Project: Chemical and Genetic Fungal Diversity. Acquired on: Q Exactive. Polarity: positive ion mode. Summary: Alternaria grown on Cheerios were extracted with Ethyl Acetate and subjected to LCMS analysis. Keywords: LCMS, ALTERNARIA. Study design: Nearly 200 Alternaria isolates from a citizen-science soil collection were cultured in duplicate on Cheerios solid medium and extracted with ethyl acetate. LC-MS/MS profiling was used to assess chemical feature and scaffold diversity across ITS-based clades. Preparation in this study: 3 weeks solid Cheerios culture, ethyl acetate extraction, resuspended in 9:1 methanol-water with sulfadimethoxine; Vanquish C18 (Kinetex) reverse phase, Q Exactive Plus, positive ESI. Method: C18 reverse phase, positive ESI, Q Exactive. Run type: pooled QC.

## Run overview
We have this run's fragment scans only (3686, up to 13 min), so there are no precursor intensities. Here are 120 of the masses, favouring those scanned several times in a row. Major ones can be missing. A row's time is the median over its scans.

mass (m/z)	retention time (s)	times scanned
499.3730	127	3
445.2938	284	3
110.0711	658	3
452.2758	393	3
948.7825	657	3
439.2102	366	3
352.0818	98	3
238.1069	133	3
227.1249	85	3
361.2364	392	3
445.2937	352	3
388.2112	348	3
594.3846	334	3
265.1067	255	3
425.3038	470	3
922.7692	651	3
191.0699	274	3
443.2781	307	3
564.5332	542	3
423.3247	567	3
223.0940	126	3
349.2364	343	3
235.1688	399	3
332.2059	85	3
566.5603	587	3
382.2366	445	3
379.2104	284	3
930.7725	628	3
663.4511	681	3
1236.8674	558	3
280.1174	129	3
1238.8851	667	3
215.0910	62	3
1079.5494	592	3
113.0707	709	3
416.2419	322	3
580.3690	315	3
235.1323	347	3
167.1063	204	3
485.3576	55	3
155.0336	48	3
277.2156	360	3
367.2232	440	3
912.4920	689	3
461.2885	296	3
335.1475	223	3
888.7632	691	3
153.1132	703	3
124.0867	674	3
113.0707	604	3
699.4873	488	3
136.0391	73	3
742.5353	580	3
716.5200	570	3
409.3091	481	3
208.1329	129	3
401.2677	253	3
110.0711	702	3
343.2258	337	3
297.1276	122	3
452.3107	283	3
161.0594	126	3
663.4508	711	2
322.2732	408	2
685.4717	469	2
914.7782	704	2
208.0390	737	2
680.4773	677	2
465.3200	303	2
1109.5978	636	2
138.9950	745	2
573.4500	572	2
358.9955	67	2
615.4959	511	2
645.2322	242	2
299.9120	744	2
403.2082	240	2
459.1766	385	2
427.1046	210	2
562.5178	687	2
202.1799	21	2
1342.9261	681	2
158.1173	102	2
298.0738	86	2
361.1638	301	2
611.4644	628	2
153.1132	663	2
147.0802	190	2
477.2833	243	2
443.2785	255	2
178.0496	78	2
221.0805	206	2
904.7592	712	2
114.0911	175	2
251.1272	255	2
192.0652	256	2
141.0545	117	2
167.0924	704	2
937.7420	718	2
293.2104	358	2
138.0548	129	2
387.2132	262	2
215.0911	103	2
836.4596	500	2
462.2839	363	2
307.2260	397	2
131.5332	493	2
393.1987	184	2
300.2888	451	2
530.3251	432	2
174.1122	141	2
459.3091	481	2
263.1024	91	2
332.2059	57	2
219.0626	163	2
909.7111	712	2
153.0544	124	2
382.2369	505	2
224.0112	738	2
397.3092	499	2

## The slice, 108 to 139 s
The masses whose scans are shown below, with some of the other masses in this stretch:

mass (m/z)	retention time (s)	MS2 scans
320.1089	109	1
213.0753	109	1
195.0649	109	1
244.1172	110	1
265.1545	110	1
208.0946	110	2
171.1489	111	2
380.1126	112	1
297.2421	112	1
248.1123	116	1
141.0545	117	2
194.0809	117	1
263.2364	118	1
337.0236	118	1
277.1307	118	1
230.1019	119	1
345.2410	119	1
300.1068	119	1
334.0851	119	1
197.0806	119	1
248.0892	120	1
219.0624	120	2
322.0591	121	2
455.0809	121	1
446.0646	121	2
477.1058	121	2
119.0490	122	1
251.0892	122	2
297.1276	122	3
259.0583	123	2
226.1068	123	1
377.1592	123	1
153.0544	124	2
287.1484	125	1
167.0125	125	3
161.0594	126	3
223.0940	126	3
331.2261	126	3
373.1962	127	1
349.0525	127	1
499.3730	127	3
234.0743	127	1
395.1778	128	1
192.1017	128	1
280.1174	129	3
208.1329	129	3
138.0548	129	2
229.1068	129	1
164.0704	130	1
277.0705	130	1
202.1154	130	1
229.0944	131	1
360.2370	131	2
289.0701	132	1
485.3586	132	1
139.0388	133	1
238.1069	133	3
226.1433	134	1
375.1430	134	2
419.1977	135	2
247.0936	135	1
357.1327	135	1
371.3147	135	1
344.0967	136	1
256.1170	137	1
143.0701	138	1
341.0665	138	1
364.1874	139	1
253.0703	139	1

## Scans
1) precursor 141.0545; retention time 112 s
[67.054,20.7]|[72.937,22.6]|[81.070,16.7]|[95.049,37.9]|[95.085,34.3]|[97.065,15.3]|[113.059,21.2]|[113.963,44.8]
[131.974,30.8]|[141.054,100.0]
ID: Mass differences fit CO to 113.059, CO2 to 97.065, CH2O2 to 95.049, C2H2O3 to 67.054. By mass alone: 113.059 C6H9O2+, 97.065 C6H9O+, 95.049 C6H7O+, 81.070 C6H9+, 67.054 C5H7+.

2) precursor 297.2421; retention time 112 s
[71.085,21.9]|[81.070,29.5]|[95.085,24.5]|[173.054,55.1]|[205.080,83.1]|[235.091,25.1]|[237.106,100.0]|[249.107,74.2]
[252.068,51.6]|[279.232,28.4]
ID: Ion formula C18H33O3+; adduct and structure open. Much of the strong signal is not assigned to this ion.

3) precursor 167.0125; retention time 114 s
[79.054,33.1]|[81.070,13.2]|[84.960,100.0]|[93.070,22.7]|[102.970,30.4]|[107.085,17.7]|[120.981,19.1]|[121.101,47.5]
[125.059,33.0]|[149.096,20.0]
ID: Probably not a sample metabolite as such: calcium adduct ion, CaC5H7N2O2+. A better scan would help confirm this.

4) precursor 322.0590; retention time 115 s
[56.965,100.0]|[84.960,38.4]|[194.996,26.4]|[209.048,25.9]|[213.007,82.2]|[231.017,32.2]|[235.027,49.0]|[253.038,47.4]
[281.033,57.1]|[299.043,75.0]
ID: Probably not a sample metabolite as such: calcium adduct ion, CaC13H16NO6+.

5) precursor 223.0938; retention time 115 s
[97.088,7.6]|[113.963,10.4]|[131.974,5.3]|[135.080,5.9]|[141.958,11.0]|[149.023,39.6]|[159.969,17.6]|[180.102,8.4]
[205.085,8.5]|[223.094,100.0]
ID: Best ion formula, uncertain: C10H16NaO4+. A better scan would help confirm this.

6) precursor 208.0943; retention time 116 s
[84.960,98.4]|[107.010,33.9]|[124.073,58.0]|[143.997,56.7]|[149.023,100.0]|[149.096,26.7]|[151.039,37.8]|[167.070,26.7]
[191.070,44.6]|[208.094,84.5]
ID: Ion formula C9H15NNaO3+; adduct and structure open. This ion alone may not settle the call.

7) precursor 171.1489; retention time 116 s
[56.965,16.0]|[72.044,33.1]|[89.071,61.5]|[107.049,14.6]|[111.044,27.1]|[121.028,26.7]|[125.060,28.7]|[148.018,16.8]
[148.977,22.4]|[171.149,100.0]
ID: Best ion formula, uncertain: C9H19N2O+.

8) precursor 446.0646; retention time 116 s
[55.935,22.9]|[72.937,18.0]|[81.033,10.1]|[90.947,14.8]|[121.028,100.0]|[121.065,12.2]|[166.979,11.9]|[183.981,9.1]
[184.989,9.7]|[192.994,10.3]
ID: By mass alone: 121.065 C8H9O+, 81.033 C5H5O+. Formula candidates: C19H16N3O8S+ 0.18.

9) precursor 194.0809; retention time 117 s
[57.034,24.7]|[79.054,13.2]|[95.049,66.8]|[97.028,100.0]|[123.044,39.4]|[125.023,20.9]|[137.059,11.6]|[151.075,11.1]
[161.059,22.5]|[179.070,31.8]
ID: Ion formula C10H12NO3+; adduct and structure open. A better scan would help confirm this.
Peak assignments: 57.034: C3H5O+ loss of C7H7NO2; 79.054: C6H7+ loss of C4H5NO3; 95.049: C6H7O+ loss of C4H5NO2; 97.028: C5H5O2+ loss of C5H7NO; 123.044: C7H7O2+ loss of C3H5NO; 125.023: C6H5O3+ loss of C4H7N; 137.059: C8H9O2+ loss of C2H3NO; 151.075: C9H11O2+ loss of HNCO

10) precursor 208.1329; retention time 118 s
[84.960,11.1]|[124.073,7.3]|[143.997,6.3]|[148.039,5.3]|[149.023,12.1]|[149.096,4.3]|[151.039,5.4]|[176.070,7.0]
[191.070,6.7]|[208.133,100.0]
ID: Best ion formula, uncertain: C12H18NO2+. A better scan would help confirm this.

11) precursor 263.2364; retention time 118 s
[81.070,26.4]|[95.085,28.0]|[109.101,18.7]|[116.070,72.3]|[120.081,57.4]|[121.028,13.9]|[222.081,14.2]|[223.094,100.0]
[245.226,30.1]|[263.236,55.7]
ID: Mass differences fit H2O to 245.226. By mass alone: 109.101 C8H13+, 95.085 C7H11+, 81.070 C6H9+.

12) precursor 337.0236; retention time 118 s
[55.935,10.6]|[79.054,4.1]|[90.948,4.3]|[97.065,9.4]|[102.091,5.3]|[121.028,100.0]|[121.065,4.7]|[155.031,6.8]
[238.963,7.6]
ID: Probably not a sample metabolite as such: iron adduct ion, FeC13H15NO6+. A better scan would help confirm this.

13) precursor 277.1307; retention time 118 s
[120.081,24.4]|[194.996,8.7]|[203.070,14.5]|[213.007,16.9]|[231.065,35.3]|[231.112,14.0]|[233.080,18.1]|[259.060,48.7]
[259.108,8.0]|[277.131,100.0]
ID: Ion formula C16H18N2NaO+; adduct and structure open. This ion alone may not settle the call.

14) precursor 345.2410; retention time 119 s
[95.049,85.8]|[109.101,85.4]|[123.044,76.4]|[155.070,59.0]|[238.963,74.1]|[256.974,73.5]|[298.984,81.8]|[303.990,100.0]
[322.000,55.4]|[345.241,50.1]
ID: By mass alone: 155.070 C8H11O3+, 123.044 C7H7O2+, 109.101 C8H13+, 95.049 C6H7O+.

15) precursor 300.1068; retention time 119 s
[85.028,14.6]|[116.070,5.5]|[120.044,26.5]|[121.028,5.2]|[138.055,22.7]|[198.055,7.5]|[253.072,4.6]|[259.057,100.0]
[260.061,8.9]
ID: Likely formula C13H17NO7 ([M+H]+, ion C13H18NO7+). Much of the strong signal is not assigned to this ion.

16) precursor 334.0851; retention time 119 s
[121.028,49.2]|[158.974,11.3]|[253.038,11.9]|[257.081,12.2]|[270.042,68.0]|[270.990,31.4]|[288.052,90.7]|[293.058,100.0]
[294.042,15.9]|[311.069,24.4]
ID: Unassigned.

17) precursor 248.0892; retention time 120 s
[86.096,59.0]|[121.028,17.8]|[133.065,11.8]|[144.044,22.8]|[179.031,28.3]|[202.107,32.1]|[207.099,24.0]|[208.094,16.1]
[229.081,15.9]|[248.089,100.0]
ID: Likely formula C11H15NO4 ([M+Na]+, ion C11H15NNaO4+). Likely class: Carboxylic acids and derivatives. This ion alone may not settle the call.
Peak assignments: 86.096: C5H12N+ loss of C6H3NaO4; 121.028: C7H5O2+ loss of C4H10NNaO2; 133.065: C9H9O+ loss of C2H6NNaO3; 144.044: C9H6NO+; 179.031: C7H8NaO4+ loss of C4H7N; 248.089: C11H15NNaO4+ (precursor)

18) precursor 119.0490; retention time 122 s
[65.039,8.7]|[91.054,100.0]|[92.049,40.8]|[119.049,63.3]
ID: Ion formula C8H7O+; adduct and structure open.
Peak assignments: 65.039: C5H5+ loss of C3H2O; 91.054: C7H7+ loss of CO; 119.049: C8H7O+ (precursor)

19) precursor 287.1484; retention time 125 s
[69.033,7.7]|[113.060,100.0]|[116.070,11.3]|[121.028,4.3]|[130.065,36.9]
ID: Tentatively C=C(C)C(=O)OCCOCCOCCOC(=O)C(=C)C (C14H22O6, [M+H]+). A better scan would help confirm this.
Structure candidates for C14H22O6 [M+H]+, most likely first: C=C(C)C(=O)OCCOCCOCCOC(=O)C(=C)C (0.62); other (0.38)
Peak assignments: 69.033: C4H5O+; 113.060: C6H9O2+ loss of C8H14O4; 121.028: C7H5O2+

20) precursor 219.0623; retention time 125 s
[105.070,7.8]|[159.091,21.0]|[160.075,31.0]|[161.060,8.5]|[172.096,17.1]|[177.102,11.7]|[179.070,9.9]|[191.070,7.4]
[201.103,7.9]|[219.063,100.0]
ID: Best ion formula, uncertain: C10H12NaO4+.

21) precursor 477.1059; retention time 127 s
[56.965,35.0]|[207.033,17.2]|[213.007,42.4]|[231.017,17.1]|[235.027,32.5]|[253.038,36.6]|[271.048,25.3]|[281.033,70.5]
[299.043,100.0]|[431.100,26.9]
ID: Likely metal adduct ion.

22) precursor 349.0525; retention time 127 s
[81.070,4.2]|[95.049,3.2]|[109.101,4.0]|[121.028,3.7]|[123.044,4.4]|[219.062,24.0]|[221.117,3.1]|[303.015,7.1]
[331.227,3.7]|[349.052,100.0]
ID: Best ion formula, uncertain: C14H14NaO9+.
Peak assignments: 81.070: C6H9+; 95.049: C6H7O+; 121.028: C7H5O2+; 123.044: C7H7O2+; 219.062: C10H12NaO4+ loss of C4H2O5; 349.052: C14H14NaO9+ (precursor)

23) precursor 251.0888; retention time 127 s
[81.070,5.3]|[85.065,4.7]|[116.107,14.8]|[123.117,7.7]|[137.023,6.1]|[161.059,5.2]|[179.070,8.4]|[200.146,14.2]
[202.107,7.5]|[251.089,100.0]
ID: By mass alone: 123.117 C9H15+, 116.107 C6H14NO+, 85.065 C5H9O+, 81.070 C6H9+.

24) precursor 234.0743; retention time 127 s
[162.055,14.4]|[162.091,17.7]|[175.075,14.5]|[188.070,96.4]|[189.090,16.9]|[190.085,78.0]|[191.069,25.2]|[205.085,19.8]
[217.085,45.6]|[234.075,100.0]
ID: Mass differences fit HNCO to 191.069, CO2 to 190.085.

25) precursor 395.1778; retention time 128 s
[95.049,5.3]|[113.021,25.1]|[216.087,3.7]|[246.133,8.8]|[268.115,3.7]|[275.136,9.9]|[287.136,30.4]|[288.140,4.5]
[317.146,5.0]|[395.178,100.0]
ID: Best ion formula, uncertain: C17H28N2NaO7+.
Peak assignments: 95.049: C6H7O+; 113.021: C3H6NaO3+; 216.087: C9H14NO5+ loss of C8H14NNaO2; 246.133: C11H20NO5+ loss of C6H8NNaO2; 268.115: C11H19NNaO5+ loss of C6H9NO2; 275.136: C13H20N2NaO3+ loss of C4H8O4; 287.136: C14H20N2NaO3+ loss of C3H8O4; 317.146: C15H22N2NaO4+ loss of C2H6O3; 395.178: C17H28N2NaO7+ (precursor)

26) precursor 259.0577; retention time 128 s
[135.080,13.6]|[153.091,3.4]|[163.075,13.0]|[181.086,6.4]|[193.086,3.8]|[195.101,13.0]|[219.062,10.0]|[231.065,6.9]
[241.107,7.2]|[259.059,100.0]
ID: By mass alone: 135.080 C9H11O+.

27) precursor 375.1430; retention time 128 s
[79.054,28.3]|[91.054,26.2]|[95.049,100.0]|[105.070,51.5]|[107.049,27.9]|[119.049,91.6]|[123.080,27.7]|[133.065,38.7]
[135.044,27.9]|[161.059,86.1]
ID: Best ion formula, uncertain: C20H23O7+.
Peak assignments: 79.054: C6H7+; 91.054: C7H7+; 95.049: C6H7O+; 105.070: C8H9+; 107.049: C7H7O+; 119.049: C8H7O+; 123.080: C8H11O+; 133.065: C9H9O+; 135.044: C8H7O2+; 161.059: C10H9O2+

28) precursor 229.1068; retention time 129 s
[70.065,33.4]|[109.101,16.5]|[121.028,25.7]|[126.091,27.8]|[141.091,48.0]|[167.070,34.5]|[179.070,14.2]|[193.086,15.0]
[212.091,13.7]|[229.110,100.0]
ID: Mass differences fit 2 H2O to 193.086. By mass alone: 141.091 C8H13O2+, 126.091 C7H12NO+, 109.101 C8H13+, 70.065 C4H8N+.

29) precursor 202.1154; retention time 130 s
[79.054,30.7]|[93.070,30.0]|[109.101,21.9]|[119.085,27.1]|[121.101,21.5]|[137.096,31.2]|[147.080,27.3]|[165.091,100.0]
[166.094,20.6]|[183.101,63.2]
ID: Likely formula C10H16O4 ([M+H]+, ion C10H17O4+). The selected precursor is its M+1 isotope peak.

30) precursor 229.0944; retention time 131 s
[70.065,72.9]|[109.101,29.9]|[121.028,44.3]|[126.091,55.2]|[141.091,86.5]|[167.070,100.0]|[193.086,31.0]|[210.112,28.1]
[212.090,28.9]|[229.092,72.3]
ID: By mass alone: 126.091 C7H12NO+, 109.101 C8H13+, 70.065 C4H8N+.

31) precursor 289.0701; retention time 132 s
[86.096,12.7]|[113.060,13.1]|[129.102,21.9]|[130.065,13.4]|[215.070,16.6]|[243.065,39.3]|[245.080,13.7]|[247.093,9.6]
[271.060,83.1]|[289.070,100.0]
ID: Mass differences fit H2O to 271.060, CO2 to 245.080, CH2O2 to 243.065, C2H2O3 to 215.070. By mass alone: 130.065 C9H8N+, 129.102 C6H13N2O+, 113.060 C6H9O2+, 86.096 C5H12N+. Formula candidates: C13H15ClN2NaO2+ 0.10.

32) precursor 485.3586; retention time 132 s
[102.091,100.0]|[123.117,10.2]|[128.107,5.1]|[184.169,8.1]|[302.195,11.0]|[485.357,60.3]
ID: [M+H]+ of C26H48N2O6, probably CC1(C)CC(OC(=O)CCC(=O)OC2CC(C)(C)N(CCO)C(C)(C)C2)CC(C)(C)N1CCO. Likely class: Piperidines.
Structure candidates for C26H48N2O6 [M+H]+, most likely first: CC1(C)CC(OC(=O)CCC(=O)OC2CC(C)(C)N(CCO)C(C)(C)C2)CC(C)(C)N1CCO (0.72); CCON1C(C)(C)CC(OC(=O)CCC(=O)OC2CC(C)(C)N(OCC)C(C)(C)C2)CC1(C)C (0.04); other (0.24)
Peak assignments: 102.091: C5H12NO+; 123.117: C9H15+; 128.107: C7H14NO+; 184.169: C11H22NO+ (*C1CC(C)(C)N(CCO)C(C)(C)C1); 302.195: C15H28NO5+ (*OC(=O)CCC(=O)OC1CC(C)(C)N(CCO)C(C)(C)C1); 485.357: C26H49N2O6+ (precursor)

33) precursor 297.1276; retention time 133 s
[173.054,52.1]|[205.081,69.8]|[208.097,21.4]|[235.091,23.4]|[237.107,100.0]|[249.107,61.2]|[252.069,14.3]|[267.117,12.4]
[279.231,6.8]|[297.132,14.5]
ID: Best ion formula, uncertain: C9H18N6NaO4+. A better scan would help confirm this.
Structure candidates for C9H18N6O4 [M+Na]+, most likely first: COCN(CO)c1nc(N)nc(N(CO)COC)n1 (in silico) (0.08); COCN(COC)c1nc(N)nc(N(CO)CO)n1 (0.05); COCNc1nc(NCOC)nc(N(CO)CO)n1 (0.04); other (0.83)
Peak assignments: 173.054: C6H9N2O4+ loss of C3H9N4Na; 205.081: C6H10N6NaO+ loss of C3H8O3; 235.091: C7H12N6NaO2+ loss of C2H6O2; 237.107: C7H14N6NaO2+ loss of C2H4O2; 249.107: C8H14N6NaO2+ loss of CH4O2; 267.117: C8H16N6NaO3+ loss of CH2O

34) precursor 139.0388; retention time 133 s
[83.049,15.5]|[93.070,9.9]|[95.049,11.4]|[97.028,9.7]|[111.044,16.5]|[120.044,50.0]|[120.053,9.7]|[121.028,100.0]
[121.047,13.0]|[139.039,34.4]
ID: Likely formula C7H6O3 ([M+H]+, ion C7H7O3+).
Structure candidates for C7H6O3 [M+H]+, most likely first: 3-(furan-2-yl)prop-2-enoic acid, O=C(O)C=Cc1ccco1 (0.07); 5-(2-oxopropylidene)furan-2-one, CC(=O)C=C1C=CC(=O)O1 (0.05); other (0.88)
Peak assignments: 83.049: C5H7O+ loss of C2O2; 95.049: C6H7O+ loss of CO2; 97.028: C5H5O2+ loss of C2H2O; 111.044: C6H7O2+ loss of CO; 121.028: C7H5O2+ loss of H2O; 139.039: C7H7O3+ (precursor)

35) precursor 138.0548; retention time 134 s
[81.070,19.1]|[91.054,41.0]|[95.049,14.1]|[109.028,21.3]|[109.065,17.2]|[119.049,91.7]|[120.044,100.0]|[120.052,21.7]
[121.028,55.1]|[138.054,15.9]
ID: Ion formula C7H8NO2+; adduct and structure open.

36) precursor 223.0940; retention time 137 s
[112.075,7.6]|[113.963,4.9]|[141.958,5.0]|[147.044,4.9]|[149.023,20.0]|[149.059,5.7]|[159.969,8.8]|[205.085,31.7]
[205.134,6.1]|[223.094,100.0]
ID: Best ion formula, uncertain: C10H16NaO4+. A better scan would help confirm this.

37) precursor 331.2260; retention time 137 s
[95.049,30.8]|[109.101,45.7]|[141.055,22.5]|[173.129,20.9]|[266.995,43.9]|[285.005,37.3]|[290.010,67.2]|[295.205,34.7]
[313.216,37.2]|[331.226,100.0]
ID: Likely formula C21H30O3 ([M+H]+, ion C21H31O3+). Likely class: Prenol lipids.
Peak assignments: 95.049: C6H7O+; 109.101: C8H13+; 141.055: C7H9O3+ loss of C14H22; 295.205: C21H27O+ loss of 2 H2O; 313.216: C21H29O2+ loss of H2O; 331.226: C21H31O3+ (precursor)

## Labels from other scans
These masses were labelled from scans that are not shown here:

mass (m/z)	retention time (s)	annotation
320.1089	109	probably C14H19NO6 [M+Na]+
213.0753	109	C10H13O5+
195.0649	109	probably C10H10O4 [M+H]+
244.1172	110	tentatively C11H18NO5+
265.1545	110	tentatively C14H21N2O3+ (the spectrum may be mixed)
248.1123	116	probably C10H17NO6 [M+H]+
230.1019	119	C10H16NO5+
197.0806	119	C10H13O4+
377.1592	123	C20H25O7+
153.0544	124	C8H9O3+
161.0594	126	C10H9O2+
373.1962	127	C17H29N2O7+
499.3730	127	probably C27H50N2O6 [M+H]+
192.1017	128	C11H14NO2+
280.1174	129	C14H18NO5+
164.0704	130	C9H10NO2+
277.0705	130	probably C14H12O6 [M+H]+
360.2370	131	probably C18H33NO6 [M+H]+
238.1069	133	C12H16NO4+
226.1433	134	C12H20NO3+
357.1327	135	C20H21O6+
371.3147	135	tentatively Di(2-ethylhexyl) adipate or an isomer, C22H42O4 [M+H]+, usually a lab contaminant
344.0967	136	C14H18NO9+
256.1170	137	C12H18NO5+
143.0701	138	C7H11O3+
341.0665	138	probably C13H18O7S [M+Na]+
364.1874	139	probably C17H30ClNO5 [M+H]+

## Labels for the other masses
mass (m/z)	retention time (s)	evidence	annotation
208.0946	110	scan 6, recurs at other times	probably C9H15NNaO3+ (perhaps background, or a peak's tail)
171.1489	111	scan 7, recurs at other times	tentatively C9H19N2O+ (perhaps background, or a peak's tail)
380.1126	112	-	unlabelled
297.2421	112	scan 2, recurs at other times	probably C18H33O3+ (the spectrum may be mixed) (perhaps background, or a peak's tail)
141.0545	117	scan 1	unlabelled
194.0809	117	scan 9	probably C10H12NO3+
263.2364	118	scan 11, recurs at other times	unlabelled (perhaps background, or a peak's tail)
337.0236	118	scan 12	probably an iron adduct ion
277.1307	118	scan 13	probably C16H18N2NaO+
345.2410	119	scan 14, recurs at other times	unlabelled (perhaps background, or a peak's tail)
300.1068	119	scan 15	probably C13H17NO7 [M+H]+ (the spectrum may be mixed)
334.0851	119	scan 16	unlabelled
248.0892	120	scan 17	probably C11H15NO4 [M+Na]+
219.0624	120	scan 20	tentatively C10H12NaO4+
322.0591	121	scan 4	probably a calcium adduct ion
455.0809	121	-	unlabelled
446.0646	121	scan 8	unlabelled
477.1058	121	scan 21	probably a metal adduct ion
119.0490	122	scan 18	C8H7O+
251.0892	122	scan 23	unlabelled
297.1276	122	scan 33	tentatively C9H18N6NaO4+
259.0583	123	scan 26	unlabelled
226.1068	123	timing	probably [M+H]+ of the molecule that gives 248.0892 (C11H15NO4)
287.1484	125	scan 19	tentatively C=C(C)C(=O)OCCOCCOCCOC(=O)C(=C)C, C14H22O6 [M+H]+, usually a lab contaminant
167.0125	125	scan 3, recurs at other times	probably a calcium adduct ion (perhaps background, or a peak's tail)
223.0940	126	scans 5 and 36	tentatively C10H16NaO4+
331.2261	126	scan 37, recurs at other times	probably C21H30O3 [M+H]+ (perhaps background, or a peak's tail)
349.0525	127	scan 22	tentatively C14H14NaO9+
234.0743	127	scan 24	unlabelled
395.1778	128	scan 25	tentatively C17H28N2NaO7+
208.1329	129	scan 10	tentatively C12H18NO2+
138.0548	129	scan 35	probably C7H8NO2+
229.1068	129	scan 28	unlabelled
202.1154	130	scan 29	perhaps an isotope peak of C10H17O4+
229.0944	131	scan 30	unlabelled
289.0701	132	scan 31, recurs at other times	unlabelled (perhaps background, or a peak's tail)
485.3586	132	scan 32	likely CC1(C)CC(OC(=O)CCC(=O)OC2CC(C)(C)N(CCO)C(C)(C)C2)CC(C)(C)N1CCO, C26H48N2O6 [M+H]+, usually a lab contaminant
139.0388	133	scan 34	probably C7H6O3 [M+H]+
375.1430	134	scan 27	tentatively C20H23O7+
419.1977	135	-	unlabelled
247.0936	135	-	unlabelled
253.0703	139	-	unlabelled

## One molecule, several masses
- At 120 s, 2 masses probably come from one molecule, C11H15NO4: 248.0892 [M+Na]+ and 226.1068 [M+H]+.